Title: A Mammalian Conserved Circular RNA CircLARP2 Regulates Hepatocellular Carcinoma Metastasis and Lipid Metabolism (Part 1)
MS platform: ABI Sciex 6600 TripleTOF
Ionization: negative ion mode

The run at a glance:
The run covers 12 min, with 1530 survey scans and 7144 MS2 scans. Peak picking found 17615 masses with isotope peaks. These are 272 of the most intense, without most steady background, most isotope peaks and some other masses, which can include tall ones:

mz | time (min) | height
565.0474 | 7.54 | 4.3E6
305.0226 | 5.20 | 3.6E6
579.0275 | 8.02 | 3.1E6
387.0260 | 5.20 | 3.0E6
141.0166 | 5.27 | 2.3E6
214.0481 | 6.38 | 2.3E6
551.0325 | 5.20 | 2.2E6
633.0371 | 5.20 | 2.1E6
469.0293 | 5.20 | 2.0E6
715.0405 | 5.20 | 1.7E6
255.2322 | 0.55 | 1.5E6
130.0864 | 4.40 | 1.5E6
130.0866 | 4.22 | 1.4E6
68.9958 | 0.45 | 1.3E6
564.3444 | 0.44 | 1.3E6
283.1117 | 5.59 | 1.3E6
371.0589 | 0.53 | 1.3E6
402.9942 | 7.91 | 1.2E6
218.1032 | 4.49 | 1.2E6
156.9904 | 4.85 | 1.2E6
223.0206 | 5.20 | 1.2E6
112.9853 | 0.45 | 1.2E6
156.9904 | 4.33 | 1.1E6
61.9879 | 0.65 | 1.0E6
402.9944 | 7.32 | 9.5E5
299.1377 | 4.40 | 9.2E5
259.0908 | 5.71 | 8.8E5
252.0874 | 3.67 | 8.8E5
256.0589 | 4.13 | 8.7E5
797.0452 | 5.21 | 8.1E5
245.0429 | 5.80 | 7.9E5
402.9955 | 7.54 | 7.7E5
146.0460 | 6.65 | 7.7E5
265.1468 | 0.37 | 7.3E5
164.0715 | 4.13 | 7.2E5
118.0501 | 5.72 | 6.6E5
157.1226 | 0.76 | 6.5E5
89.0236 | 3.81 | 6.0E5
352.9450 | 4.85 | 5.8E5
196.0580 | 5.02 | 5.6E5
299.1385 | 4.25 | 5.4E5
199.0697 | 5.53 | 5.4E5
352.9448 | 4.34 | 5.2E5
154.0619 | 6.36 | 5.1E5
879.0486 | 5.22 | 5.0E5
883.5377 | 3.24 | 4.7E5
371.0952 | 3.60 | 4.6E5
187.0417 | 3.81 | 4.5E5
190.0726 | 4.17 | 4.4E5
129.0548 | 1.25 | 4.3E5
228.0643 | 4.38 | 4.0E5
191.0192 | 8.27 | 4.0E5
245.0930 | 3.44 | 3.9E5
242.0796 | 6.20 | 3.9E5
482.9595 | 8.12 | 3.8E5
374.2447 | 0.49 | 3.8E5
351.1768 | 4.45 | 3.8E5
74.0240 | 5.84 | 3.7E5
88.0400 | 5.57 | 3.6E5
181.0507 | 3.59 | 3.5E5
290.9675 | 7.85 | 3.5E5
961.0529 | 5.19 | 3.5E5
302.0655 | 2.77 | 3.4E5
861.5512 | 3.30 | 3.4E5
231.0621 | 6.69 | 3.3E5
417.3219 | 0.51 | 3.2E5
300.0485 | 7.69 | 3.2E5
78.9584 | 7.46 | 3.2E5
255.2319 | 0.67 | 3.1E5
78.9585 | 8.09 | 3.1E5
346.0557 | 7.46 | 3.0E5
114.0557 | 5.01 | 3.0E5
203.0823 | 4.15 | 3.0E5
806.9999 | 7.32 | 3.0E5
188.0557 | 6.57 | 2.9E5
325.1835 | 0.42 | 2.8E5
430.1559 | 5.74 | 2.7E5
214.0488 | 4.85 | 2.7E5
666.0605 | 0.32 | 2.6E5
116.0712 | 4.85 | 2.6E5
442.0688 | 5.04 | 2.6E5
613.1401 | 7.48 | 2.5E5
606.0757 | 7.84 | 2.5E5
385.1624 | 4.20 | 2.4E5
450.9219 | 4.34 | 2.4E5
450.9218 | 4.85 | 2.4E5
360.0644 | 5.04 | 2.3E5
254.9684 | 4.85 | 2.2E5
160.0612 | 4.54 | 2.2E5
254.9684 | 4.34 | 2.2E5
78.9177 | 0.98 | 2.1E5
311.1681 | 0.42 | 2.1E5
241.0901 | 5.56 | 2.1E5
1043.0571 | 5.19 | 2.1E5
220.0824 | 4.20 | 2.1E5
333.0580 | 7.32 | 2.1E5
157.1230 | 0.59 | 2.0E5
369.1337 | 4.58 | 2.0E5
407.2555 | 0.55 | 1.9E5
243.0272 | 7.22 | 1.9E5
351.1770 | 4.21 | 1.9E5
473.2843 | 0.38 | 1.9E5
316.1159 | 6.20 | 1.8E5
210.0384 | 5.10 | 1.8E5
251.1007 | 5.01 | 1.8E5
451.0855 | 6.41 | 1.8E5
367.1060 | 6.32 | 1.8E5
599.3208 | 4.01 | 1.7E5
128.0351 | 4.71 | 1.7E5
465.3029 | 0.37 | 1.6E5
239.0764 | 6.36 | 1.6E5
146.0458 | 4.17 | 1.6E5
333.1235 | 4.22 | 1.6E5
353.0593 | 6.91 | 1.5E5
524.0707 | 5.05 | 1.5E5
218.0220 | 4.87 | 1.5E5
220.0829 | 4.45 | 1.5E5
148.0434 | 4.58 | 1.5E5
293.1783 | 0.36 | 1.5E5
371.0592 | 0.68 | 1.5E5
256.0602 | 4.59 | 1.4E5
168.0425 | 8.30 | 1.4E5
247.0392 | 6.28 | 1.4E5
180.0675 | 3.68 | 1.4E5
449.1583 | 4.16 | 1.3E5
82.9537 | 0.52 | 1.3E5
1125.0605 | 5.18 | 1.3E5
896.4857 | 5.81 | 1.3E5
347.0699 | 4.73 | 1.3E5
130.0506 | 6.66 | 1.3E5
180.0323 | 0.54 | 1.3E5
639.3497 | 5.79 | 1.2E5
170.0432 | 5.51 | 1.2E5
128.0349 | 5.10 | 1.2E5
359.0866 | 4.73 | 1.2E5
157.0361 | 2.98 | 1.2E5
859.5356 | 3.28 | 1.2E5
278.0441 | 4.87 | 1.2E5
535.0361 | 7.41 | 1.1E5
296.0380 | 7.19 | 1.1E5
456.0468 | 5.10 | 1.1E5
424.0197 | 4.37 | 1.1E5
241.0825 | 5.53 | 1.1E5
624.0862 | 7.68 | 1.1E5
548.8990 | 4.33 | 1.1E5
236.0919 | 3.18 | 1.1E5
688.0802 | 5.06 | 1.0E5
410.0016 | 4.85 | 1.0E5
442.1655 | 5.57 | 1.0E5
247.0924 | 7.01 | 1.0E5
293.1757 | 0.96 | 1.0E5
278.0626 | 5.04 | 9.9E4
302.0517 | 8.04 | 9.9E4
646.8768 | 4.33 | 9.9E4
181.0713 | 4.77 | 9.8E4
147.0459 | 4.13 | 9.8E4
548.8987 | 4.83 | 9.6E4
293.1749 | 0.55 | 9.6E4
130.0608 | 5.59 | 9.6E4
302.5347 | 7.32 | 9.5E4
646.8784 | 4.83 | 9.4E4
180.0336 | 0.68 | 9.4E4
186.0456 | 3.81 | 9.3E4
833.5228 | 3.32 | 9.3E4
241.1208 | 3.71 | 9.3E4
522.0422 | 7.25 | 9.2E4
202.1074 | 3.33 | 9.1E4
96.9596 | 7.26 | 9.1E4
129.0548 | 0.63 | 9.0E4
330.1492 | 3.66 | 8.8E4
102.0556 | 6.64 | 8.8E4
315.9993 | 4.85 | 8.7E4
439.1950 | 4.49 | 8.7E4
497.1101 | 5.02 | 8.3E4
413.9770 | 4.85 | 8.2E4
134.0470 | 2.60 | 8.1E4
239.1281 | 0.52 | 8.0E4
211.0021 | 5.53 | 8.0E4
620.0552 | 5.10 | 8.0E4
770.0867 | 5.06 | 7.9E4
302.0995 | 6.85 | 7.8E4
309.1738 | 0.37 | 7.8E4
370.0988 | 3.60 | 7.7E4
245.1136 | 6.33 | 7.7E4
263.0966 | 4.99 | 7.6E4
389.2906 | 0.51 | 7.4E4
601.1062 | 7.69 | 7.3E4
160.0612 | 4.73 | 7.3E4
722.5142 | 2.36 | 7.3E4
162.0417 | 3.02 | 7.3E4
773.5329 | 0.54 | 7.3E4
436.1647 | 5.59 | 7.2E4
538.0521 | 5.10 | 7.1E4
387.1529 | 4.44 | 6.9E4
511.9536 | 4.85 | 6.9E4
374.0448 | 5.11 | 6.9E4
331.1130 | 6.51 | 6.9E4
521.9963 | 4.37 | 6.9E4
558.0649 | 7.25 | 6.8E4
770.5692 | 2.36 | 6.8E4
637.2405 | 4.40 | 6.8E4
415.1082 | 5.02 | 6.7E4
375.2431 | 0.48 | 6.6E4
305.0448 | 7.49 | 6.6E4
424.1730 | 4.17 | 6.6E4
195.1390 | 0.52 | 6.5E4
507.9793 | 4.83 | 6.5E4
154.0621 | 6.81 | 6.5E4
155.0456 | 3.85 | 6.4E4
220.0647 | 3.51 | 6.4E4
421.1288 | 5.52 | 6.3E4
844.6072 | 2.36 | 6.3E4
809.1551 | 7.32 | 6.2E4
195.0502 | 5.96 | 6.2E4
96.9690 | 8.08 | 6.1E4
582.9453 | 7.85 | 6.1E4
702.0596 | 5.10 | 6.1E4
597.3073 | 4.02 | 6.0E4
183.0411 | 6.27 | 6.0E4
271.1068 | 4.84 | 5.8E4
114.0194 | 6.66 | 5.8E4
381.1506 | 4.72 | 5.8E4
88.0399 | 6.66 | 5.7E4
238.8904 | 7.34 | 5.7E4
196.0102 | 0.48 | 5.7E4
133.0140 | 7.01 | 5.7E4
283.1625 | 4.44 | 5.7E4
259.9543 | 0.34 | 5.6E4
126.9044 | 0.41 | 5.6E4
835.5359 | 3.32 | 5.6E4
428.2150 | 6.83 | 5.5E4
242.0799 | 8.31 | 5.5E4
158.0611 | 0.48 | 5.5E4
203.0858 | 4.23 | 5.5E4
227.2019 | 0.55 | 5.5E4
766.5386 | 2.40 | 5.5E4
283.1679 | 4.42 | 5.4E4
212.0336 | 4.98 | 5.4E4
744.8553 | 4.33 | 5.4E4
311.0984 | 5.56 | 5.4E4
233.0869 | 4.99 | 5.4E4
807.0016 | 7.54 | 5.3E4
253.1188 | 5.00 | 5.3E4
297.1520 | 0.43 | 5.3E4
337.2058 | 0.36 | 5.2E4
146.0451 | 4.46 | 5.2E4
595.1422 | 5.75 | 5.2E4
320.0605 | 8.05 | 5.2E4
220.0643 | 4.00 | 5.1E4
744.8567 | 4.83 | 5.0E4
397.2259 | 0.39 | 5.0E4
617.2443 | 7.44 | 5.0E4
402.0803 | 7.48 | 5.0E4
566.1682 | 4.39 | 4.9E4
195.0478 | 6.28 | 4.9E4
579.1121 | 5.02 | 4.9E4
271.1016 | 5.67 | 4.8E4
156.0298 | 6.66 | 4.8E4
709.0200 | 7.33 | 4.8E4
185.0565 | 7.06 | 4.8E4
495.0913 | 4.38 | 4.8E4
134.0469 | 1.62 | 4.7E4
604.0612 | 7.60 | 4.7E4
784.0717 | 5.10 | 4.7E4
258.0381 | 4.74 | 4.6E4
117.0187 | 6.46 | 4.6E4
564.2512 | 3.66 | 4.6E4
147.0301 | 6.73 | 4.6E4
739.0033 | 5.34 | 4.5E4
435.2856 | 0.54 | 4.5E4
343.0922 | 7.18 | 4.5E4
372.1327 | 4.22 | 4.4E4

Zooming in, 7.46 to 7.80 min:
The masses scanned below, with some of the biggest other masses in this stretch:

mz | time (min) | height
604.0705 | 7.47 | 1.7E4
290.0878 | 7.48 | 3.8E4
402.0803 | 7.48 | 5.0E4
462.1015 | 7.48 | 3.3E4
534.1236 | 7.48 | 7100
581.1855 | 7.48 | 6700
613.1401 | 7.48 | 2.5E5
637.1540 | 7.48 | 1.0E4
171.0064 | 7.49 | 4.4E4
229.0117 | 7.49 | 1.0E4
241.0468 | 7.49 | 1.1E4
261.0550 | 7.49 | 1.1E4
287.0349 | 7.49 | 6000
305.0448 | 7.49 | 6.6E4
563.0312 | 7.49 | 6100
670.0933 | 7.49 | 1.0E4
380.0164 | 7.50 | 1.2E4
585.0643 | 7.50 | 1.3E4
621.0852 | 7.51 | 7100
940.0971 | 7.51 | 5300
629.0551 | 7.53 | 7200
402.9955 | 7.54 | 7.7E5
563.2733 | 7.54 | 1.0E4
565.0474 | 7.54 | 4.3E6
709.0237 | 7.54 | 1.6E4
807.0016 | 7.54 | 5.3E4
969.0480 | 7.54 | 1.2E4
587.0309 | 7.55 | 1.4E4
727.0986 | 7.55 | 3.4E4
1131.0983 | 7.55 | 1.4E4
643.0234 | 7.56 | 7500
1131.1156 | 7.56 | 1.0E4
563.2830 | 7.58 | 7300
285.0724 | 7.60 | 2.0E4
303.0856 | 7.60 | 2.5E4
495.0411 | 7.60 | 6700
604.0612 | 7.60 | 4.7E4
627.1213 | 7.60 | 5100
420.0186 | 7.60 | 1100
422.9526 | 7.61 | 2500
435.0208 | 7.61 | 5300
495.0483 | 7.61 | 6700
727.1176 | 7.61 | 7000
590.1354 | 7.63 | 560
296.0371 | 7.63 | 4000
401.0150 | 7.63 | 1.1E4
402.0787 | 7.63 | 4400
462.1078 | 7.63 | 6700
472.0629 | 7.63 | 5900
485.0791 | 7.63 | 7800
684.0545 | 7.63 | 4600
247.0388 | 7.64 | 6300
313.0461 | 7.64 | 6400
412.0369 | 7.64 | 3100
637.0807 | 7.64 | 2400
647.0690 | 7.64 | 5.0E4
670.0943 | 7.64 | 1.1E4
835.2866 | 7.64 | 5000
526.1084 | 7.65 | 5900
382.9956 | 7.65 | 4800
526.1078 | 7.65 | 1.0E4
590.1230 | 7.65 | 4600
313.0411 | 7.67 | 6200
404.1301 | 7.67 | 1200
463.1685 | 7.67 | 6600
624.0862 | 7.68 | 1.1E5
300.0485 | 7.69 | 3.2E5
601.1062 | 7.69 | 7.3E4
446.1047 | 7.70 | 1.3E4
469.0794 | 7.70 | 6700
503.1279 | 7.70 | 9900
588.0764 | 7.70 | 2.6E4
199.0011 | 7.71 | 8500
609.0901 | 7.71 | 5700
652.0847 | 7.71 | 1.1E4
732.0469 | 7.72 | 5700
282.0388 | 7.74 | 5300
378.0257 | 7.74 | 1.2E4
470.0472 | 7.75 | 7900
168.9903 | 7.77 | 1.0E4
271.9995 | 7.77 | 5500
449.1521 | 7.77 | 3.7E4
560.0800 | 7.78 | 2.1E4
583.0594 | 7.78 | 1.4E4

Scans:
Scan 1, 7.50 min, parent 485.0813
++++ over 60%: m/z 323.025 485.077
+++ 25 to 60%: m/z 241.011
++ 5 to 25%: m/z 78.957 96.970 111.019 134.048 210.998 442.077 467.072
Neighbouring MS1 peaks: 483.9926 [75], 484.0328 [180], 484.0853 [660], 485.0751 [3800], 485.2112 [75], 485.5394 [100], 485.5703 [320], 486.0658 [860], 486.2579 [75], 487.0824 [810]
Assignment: Ion formula probably C15H22N2O14P-. A better scan would help confirm this.

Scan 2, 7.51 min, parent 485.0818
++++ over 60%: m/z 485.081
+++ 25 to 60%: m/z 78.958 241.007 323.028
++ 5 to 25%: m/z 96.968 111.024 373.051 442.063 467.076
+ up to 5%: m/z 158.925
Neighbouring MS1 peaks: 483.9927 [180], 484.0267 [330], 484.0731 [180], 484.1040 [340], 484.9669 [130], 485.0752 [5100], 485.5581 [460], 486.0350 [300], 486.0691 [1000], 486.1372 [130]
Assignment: C15H22N2O14P-; most likely C15H23N2O14P as [M-H]-. No structure assigned. A better scan would help confirm this.
Peak formulas, by exact mass:
- m/z 78.958 O3P-
- m/z 323.028 C9H12N2O9P- loss of C6H10O5
- m/z 442.063 C13H19N2O13P-•
- m/z 485.081 C15H22N2O14P- precursor
Possible structures for C15H23N2O14P [M-H]- (probability):
- O=c1ccn(C2OC(COP(=O)(O)OC3OC(CO)C(O)C(O)C3O)C(O)C2O)c(=O)[nH]1 (0.13)
- O=CC(OP(=O)(O)OCC1OC(n2ccc(=O)[nH]c2=O)C(O)C1O)C(O)C(O)C(O)CO (0.06)
- O=c1ccn(C2OC(COP(=O)(O)OCC3OC(O)C(O)C(O)C3O)C(O)C2O)c(=O)[nH]1 (0.04)
- O=CC(O)C(O)C(O)C(CO)OP(=O)(O)OCC1OC(n2ccc(=O)[nH]c2=O)C(O)C1O (0.04)
- O=c1ccn(C2OC(COP(=O)(O)OC3C(O)C(O)C(O)C(O)C3O)C(O)C2O)c(=O)[nH]1 (0.03)
- something else (0.70)

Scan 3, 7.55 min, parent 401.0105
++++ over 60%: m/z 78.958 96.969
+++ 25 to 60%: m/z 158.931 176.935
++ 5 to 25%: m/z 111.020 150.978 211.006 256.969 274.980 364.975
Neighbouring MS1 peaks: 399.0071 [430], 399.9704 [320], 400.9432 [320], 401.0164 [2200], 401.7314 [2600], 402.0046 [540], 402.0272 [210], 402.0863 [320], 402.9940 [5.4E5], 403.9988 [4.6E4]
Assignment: Reads as inorganic or metal-containing ion.

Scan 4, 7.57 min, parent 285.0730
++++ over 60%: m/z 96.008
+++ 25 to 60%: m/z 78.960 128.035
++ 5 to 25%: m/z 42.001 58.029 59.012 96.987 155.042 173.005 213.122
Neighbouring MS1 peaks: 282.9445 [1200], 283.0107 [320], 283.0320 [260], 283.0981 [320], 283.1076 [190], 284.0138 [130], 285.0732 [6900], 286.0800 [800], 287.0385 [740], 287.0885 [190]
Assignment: C11H13N2O7-; most likely C11H14N2O7 as [M-H]-. No structure assigned.
Peak formulas, by exact mass:
- m/z 58.029 C2H4NO-
- m/z 96.008 C4H2NO2- loss of C7H11NO5
- m/z 128.035 C5H6NO3- loss of C6H7NO4
Possible structures for C11H14N2O7 [M-H]- (probability):
- CC(=O)NC1CC(=O)N(C(CCC(=O)O)C(=O)O)C1=O (in silico) (0.20)
- something else (0.80)

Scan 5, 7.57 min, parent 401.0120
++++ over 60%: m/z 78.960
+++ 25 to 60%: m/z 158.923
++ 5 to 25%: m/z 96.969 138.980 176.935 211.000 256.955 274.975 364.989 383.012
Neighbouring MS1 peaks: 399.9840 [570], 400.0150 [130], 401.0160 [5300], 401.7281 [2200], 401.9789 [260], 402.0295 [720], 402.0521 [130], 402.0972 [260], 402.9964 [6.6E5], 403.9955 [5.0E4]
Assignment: Reads as inorganic or metal-containing ion.

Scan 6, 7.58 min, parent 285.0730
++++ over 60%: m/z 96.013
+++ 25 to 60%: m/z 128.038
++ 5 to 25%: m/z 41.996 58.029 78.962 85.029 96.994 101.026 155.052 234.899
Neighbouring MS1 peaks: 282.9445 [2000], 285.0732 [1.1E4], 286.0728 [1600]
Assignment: Ion formula probably C11H13N2O7-. Some main peaks are unassigned, so the spectrum may be mixed.

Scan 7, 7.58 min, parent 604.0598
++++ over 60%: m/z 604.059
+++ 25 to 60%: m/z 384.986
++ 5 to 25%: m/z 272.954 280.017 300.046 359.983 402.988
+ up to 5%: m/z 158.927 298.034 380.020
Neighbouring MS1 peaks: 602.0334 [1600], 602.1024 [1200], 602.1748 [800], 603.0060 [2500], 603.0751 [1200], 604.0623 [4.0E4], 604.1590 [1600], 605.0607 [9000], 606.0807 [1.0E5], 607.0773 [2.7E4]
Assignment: C17H24N3O17P2-; most likely C17H25N3O17P2 as [M-H]-. No structure assigned.
Possible structures for C17H25N3O17P2 [M-H]- (probability):
- CC(=O)NC1C(OP(=O)(O)OP(=O)(O)OCC2OC(n3ccc(=O)[nH]c3=O)C(O)C2O)OC(C=O)C(O)C1O (0.43)
- something else (0.57)

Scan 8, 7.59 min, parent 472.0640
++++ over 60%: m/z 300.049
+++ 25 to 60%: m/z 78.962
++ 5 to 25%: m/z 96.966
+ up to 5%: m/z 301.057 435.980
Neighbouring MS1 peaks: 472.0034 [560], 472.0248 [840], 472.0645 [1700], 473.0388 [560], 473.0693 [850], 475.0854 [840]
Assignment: Reads as metal adduct ion.

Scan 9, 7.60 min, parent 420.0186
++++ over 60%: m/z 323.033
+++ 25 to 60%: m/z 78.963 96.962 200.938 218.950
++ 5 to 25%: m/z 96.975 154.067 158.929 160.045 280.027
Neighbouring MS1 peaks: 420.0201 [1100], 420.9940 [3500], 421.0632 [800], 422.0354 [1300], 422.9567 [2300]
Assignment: Reads as inorganic or metal-containing ion.

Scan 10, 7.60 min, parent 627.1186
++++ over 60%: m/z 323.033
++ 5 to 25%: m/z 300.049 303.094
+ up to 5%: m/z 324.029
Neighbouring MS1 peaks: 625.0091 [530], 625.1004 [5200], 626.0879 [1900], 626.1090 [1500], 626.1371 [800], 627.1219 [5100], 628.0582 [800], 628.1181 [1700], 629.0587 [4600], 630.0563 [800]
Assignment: Ranked ion formulas (unconfirmed): C19H32O21P-, score 0.38.

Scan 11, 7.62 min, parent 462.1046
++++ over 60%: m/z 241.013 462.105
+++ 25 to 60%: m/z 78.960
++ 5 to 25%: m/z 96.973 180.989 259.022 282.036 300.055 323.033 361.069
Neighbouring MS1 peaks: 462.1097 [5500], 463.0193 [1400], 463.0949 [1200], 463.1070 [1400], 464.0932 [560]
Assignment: C14H25NO14P-; most likely C14H26NO14P as [M-H]-. No structure assigned. A better scan would help confirm this.
Peak formulas, by exact mass:
- m/z 78.960 O3P-
- m/z 259.022 C6H12O9P-
- m/z 300.055 C8H14NO11- loss of C6H11O3P
- m/z 462.105 C14H25NO14P- precursor
Possible structures for C14H26NO14P [M-H]- (probability):
- 6-(N-acetyl-glucosaminyl-1-phosphono)-mannose, CC(=O)NC1C(OP(=O)(O)OCC2OC(O)C(O)C(O)C2O)OC(CO)C(O)C1O (0.14)
- beta-Galp6P-(1->4)-GlcpNAc, CC(=O)NC1C(O)OC(CO)C(OC2OC(COP(=O)(O)O)C(O)C(O)C2O)C1O (0.05)
- CC(=O)NC1C(OC2C(O)C(O)C(O)C(OP(=O)(O)O)C2O)OC(CO)C(O)C1O (0.03)
- CC(=O)NC1C(O)OC(CO)C(OC2OC(CO)C(OP(=O)(O)O)C(O)C2O)C1O (0.03)
- something else (0.75)

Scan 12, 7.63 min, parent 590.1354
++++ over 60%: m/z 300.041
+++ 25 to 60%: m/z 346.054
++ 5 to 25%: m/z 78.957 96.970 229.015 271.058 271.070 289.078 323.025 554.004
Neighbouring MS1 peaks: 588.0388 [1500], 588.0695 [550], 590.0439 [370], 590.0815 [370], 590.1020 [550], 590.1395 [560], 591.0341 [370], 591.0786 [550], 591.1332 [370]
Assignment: No confident match or formula. The spectrum may be mixed.

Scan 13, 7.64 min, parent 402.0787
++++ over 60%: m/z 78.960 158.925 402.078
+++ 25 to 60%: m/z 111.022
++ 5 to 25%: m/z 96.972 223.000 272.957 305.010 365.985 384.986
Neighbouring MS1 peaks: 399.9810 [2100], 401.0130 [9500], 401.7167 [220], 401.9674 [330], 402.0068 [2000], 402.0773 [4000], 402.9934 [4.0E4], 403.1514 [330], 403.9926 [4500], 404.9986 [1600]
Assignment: Reads as inorganic or metal-containing ion.

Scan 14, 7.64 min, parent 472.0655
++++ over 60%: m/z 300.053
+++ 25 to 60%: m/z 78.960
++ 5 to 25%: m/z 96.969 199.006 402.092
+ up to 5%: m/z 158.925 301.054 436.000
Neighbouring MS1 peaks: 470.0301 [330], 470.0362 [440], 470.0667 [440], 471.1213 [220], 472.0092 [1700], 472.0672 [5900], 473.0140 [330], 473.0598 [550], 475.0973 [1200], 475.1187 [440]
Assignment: Reads as metal adduct ion.

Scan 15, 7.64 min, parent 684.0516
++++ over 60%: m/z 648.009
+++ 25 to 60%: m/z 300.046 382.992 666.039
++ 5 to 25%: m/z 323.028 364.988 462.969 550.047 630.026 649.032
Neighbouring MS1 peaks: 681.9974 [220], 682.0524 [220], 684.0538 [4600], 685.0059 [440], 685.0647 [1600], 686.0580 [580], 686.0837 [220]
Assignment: Level 4: C20H25F2NO21S | [M-H]-.
Peak formulas, by exact mass:
- m/z 630.026 C20H18F2NO18S- loss of 3 H2O
- m/z 648.009 C20H18F2O20S-•
- m/z 649.032 C20H22FO21S- loss of H2FN
- m/z 666.039 C20H22F2NO20S- loss of H2O

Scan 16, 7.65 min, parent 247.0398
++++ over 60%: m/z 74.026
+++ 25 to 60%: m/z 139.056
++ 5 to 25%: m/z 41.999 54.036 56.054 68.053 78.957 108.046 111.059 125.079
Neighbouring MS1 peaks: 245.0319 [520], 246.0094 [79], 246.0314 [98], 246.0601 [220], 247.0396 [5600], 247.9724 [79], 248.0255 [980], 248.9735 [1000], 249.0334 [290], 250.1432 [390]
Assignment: C8H11N2O5S-; most likely C8H12N2O5S as [M-H]-. No structure assigned. Class: Carboxylic acids and derivatives.
Peak formulas, by exact mass:
- m/z 41.999 CNO-
- m/z 54.036 C3H4N- loss of C5H7NO5S
- m/z 74.026 C2H4NO2- loss of C6H7NO3S
- m/z 108.046 C6H6NO- loss of C2H5NO4S

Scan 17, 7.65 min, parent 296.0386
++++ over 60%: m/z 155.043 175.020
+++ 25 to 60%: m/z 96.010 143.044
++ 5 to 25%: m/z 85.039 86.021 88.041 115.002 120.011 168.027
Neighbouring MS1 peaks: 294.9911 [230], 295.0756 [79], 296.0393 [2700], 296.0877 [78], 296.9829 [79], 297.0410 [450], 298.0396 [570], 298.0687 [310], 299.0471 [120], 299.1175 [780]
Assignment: Ion formula C8H14N3O5S2-; adduct and structure open. A better scan would help confirm this.

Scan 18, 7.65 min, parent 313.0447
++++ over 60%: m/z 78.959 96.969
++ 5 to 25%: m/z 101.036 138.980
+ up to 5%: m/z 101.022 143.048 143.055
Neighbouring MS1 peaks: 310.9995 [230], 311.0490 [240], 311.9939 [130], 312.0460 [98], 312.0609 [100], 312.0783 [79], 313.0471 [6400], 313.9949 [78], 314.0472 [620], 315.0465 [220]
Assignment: Tentatively Phosphoribosyl-N-formylglycineamide, O=CNCC(=O)NC1OC(COP(=O)(O)O)C(O)C1O (C8H15N2O9P, [M-H]-).
Peak formulas, by exact mass:
- m/z 78.959 O3P-
- m/z 96.969 H2O4P-
- m/z 101.036 C3H5N2O2-
- m/z 138.980 C2H4O5P- loss of C6H10N2O4
Possible structures for C8H15N2O9P [M-H]- (probability):
- Phosphoribosyl-N-formylglycineamide, O=CNCC(=O)NC1OC(COP(=O)(O)O)C(O)C1O (0.66)
- O=CNCC(=O)NC1OCC(O)C(O)C1OP(=O)(O)O (0.03)
- something else (0.31)

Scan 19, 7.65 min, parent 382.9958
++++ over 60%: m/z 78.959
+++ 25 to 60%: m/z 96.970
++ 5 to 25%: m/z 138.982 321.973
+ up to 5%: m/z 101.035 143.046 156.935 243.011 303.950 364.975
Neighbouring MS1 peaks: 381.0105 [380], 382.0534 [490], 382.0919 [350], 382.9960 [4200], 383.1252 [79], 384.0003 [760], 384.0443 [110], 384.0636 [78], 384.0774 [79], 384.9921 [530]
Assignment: Reads as inorganic or metal-containing ion.

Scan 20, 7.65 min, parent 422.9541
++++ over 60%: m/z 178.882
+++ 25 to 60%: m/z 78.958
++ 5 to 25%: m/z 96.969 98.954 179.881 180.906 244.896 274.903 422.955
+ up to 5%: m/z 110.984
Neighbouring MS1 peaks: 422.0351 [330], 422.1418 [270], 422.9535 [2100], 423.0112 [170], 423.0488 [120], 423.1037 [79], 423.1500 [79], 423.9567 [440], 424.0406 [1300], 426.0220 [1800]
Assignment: Reads as inorganic or metal-containing ion.

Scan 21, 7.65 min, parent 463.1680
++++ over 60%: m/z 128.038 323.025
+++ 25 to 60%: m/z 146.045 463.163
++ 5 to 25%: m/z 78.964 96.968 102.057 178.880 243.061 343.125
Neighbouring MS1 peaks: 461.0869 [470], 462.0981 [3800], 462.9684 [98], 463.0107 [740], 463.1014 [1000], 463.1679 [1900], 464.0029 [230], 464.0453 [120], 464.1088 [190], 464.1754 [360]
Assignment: C17H27N4O11-; most likely C17H28N4O11 as [M-H]-. No structure assigned. A better scan would help confirm this.
Peak formulas, by exact mass:
- m/z 102.057 C4H8NO2-
- m/z 243.061 C9H11N2O6-
- m/z 323.025 C8H9N3O11-•
- m/z 463.163 C17H27N4O11- precursor

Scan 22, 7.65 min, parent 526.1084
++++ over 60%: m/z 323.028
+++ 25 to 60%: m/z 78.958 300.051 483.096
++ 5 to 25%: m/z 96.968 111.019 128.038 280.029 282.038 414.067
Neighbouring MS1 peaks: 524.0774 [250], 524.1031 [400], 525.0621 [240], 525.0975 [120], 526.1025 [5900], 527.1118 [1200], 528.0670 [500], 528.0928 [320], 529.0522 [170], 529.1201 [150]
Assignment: Precursor loses C8H13NO5 to 323.028. Low-mass fragments fit 111.019 C4H3N2O2-.

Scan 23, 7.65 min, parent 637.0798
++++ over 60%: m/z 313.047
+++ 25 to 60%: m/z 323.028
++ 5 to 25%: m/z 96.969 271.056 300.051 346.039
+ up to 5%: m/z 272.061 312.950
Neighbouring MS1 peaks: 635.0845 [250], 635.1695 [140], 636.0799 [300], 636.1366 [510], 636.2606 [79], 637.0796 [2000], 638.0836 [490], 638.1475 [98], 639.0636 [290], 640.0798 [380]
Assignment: Ion formula probably C17H27N4O18P2-. Another ion of the same compound would help confirm this.
Peak formulas, by exact mass:
- m/z 96.969 H2O4P-

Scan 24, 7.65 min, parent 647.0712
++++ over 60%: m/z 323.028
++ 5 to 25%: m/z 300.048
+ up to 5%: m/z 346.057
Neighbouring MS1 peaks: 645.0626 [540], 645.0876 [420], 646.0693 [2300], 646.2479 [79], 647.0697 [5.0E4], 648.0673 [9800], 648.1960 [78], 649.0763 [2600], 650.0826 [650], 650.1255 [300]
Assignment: Ranked ion formulas (unconfirmed): C24H24O19P-, score 0.09.

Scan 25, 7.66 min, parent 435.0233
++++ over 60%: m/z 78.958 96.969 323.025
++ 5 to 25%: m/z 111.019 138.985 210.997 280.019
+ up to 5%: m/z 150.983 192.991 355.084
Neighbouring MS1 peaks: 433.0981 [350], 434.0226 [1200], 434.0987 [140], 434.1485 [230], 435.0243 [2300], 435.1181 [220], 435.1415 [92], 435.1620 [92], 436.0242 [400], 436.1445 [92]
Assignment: Ion formula probably C10H17N2O13P2-. Another ion of the same compound would help confirm this.
Peak formulas, by exact mass:
- m/z 78.958 O3P-
- m/z 96.969 H2O4P-
- m/z 111.019 C4H3N2O2-

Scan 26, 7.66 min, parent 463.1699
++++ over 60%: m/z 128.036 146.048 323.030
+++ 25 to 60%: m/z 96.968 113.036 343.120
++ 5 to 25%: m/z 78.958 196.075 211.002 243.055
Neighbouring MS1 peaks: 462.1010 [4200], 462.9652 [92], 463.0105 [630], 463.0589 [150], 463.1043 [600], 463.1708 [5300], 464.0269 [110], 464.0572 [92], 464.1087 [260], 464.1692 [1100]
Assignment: C17H27N4O11-; most likely C17H28N4O11 as [M-H]-. No structure assigned. A better scan would help confirm this.
Peak formulas, by exact mass:
- m/z 113.036 C4H5N2O2-
- m/z 128.036 C5H6NO3-
- m/z 146.048 C8H6N2O-•

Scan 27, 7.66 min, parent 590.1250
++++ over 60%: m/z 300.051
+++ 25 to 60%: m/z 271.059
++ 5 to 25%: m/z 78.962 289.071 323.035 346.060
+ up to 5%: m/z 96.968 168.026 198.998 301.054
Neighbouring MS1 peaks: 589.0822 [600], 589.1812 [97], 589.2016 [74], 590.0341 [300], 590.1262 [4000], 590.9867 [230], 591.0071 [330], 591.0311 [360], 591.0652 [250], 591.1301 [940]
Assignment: Ion formula probably C19H25N7O13P-. Another ion of the same compound would help confirm this.

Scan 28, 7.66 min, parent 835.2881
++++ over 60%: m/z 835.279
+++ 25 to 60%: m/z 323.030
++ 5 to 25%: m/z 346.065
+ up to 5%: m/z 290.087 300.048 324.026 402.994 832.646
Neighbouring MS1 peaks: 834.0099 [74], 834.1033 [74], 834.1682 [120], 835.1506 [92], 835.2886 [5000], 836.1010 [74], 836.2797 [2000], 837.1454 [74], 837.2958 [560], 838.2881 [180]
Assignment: C31H51N2O24-; most likely C31H52N2O24 as [M-H]-. No structure assigned. A better scan would help confirm this.
Peak formulas, by exact mass:
- m/z 290.087 C11H16NO8-
- m/z 835.279 C31H51N2O24- precursor
Possible structures for C31H52N2O24 [M-H]- (probability):
- beta-GalpNAc-(1->4)-[alpha-Neup5Ac-(2->3)]-Galp-(1->4)-Glcp, CC(=O)NC1C(OC2C(CO)OC(OC3C(CO)OC(O)C(O)C3O)C(O)C2OC2(C(=O)O)CC(O)C(NC(C)=O)C(C(O)C(O)CO)O2)OC(CO)C(O)C1O (0.04)
- alpha-Neup5Ac-(2->3)-Galp-(1->4)-GlcpNAc-(1->2)-Manp, CC(=O)NC1C(OC2C(O)OC(CO)C(O)C2O)OC(CO)C(OC2OC(CO)C(O)C(OC3(C(=O)O)CC(O)C(NC(C)=O)C(C(O)C(O)CO)O3)C2O)C1O (0.03)
- CC(=O)NC1C(O)CC(OC2C(OC3C(O)C(CO)OC(OC4C(O)C(O)OC(CO)C4O)C3NC(C)=O)OC(CO)C(O)C2O)(C(=O)O)OC1C(O)C(O)CO (0.03)
- CC(=O)NC1C(OC2CC(OC3C(OC4C(CO)OC(O)C(O)C4O)OC(CO)C(O)C3O)(C(=O)O)OC(C(O)C(O)CO)C2NC(C)=O)OC(CO)C(O)C1O (0.03)
- something else (0.87)

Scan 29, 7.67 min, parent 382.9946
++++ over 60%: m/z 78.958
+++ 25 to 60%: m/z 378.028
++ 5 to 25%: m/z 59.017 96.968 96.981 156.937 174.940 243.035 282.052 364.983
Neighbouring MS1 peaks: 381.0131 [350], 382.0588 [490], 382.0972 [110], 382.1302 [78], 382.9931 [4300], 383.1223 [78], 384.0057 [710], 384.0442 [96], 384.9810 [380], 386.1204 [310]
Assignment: Precursor loses H2O to 364.983.

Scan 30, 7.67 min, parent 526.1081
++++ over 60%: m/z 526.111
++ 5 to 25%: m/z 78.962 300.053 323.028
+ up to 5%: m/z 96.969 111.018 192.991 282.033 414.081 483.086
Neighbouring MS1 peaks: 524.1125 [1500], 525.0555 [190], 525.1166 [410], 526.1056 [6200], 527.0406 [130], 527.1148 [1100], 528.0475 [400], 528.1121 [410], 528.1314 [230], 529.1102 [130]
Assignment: Ion formula probably C18H21N7O10P-. Another ion of the same compound would help confirm this.
Peak formulas, by exact mass:
- m/z 96.969 H2O4P-
- m/z 526.111 C18H21N7O10P- precursor

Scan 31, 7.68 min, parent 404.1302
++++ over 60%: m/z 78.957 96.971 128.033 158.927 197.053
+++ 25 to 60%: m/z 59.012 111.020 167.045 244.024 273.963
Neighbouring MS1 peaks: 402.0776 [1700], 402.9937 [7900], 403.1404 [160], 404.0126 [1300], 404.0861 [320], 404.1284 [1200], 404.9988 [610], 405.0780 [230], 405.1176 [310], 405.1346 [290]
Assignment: Low-mass fragments fit 111.020 C4H3N2O2-. The spectrum may be mixed.

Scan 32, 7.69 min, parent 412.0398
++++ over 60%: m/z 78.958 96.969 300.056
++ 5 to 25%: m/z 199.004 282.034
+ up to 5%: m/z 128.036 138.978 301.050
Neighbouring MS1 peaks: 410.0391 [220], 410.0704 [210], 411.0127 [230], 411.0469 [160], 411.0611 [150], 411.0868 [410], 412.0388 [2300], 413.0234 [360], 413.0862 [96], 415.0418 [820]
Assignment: Reads as inorganic or metal-containing ion.

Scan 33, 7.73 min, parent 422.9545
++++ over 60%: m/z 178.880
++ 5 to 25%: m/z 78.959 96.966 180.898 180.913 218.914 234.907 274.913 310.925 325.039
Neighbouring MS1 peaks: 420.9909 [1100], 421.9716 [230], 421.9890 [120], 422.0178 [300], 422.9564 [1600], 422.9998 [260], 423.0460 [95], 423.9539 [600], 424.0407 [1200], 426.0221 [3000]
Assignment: Reads as inorganic or metal-containing ion.

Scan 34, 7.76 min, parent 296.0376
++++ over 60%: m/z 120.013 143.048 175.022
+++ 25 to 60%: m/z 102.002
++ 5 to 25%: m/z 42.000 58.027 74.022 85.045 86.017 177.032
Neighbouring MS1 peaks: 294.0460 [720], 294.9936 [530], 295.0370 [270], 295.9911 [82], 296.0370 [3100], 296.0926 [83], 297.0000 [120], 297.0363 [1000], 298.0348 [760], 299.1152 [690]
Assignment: Likely Cystinylglycine, NC(CSSCC(N)C(=O)NCC(=O)O)C(=O)O or a close isomer (C8H15N3O5S2, [M-H]-). Class: Carboxylic acids and derivatives.
Peak formulas, by exact mass:
- m/z 42.000 CNO-
- m/z 102.002 C3H4NOS- loss of C5H10N2O4S
- m/z 120.013 C3H6NO2S- loss of C5H8N2O3S
- m/z 143.048 C8H5N3-•
- m/z 175.022 C4H5N3O5-•
- m/z 177.032 C8H5N2O3-

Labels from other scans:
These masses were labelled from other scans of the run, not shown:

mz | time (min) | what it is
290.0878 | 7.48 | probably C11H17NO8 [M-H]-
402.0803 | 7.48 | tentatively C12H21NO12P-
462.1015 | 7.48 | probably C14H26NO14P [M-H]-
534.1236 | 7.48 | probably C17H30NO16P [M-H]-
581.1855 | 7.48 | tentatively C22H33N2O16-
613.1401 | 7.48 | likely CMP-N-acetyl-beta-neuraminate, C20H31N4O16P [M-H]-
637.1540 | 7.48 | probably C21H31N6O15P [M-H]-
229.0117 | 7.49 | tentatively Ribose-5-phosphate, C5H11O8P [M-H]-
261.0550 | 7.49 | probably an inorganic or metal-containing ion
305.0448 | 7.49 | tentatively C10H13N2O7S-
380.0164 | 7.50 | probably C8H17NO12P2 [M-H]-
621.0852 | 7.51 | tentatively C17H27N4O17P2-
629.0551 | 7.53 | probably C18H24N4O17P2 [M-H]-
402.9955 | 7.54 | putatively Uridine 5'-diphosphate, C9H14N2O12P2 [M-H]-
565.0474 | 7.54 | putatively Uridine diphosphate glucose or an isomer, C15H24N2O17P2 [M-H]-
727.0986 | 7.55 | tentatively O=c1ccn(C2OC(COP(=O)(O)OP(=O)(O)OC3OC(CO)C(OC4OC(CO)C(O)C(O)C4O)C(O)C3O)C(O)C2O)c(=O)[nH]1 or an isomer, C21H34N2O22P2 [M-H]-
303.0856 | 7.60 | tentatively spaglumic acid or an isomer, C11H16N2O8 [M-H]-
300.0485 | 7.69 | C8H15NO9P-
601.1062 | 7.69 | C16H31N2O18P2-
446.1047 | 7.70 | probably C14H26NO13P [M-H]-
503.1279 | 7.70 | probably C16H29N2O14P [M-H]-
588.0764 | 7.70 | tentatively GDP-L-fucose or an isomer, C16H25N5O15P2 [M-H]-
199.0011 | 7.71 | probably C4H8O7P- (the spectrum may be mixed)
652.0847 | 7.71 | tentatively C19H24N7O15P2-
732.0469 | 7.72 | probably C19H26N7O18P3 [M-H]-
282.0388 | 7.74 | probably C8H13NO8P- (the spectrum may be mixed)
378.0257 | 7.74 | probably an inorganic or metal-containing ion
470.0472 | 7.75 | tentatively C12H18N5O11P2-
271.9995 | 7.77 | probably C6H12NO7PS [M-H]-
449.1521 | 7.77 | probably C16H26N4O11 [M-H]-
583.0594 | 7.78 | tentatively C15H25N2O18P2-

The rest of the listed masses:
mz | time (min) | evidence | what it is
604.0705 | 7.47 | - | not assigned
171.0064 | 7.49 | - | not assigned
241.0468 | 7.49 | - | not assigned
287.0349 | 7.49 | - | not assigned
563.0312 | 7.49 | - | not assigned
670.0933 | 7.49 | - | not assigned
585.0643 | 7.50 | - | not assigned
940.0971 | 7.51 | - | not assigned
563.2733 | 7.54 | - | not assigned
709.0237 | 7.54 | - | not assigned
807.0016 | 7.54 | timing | probably [2M-H]- of the molecule that gives 402.9955 (putatively Uridine 5'-diphosphate)
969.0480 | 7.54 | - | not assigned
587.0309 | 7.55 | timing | probably [M+Na-2H]- of the molecule that gives 565.0474 (putatively Uridine diphosphate glucose or an isomer)
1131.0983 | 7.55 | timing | probably [2M-H]- of the molecule that gives 565.0474 (putatively Uridine diphosphate glucose or an isomer)
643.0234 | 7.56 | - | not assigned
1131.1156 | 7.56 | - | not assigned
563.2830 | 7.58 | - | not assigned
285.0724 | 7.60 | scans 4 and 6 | probably C11H14N2O7 [M-H]-
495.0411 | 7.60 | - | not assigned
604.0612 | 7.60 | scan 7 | probably C17H25N3O17P2 [M-H]-
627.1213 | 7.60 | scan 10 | not assigned
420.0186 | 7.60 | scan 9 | probably an inorganic or metal-containing ion
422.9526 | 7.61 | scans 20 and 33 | probably an inorganic or metal-containing ion
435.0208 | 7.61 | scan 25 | tentatively C10H17N2O13P2-
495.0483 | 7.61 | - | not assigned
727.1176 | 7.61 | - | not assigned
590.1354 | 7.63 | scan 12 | not assigned
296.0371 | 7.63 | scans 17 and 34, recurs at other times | likely Cystinylglycine or an isomer, C8H15N3O5S2 [M-H]- (perhaps background, or a peak's tail)
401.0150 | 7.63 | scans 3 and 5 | probably an inorganic or metal-containing ion
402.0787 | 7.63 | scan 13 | probably an inorganic or metal-containing ion
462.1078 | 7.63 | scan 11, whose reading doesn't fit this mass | not assigned
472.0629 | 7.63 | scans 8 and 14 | probably a metal adduct ion
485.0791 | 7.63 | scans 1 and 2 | probably C15H23N2O14P [M-H]-
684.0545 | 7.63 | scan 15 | probably C20H25F2NO21S [M-H]-
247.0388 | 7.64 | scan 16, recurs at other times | probably C8H12N2O5S [M-H]- (perhaps background, or a peak's tail)
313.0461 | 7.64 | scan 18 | tentatively Phosphoribosyl-N-formylglycineamide, C8H15N2O9P [M-H]-
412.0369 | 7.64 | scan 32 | probably an inorganic or metal-containing ion
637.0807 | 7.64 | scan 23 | tentatively C17H27N4O18P2-
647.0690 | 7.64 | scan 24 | not assigned
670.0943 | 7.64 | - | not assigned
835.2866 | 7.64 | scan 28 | probably C31H52N2O24 [M-H]-
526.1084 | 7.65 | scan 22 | not assigned
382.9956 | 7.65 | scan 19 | probably an inorganic or metal-containing ion
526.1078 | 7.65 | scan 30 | tentatively C18H21N7O10P-
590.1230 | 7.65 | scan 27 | tentatively C19H25N7O13P-
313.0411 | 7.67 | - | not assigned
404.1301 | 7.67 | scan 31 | not assigned
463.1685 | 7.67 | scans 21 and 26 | probably C17H28N4O11 [M-H]-
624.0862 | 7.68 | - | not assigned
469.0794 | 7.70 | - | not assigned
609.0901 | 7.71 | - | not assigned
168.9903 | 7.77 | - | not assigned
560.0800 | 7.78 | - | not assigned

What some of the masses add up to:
- At 7.54 min, 3 masses probably come from one molecule, putatively Uridine diphosphate glucose or an isomer (C15H24N2O17P2): 565.0474 [M-H]-, 587.0309 [M+Na-2H]- and 1131.0983 [2M-H]-.
- At 7.54 min, 2 masses probably come from one molecule, putatively Uridine 5'-diphosphate (C9H14N2O12P2): 402.9955 [M-H]- and 807.0016 [2M-H]-.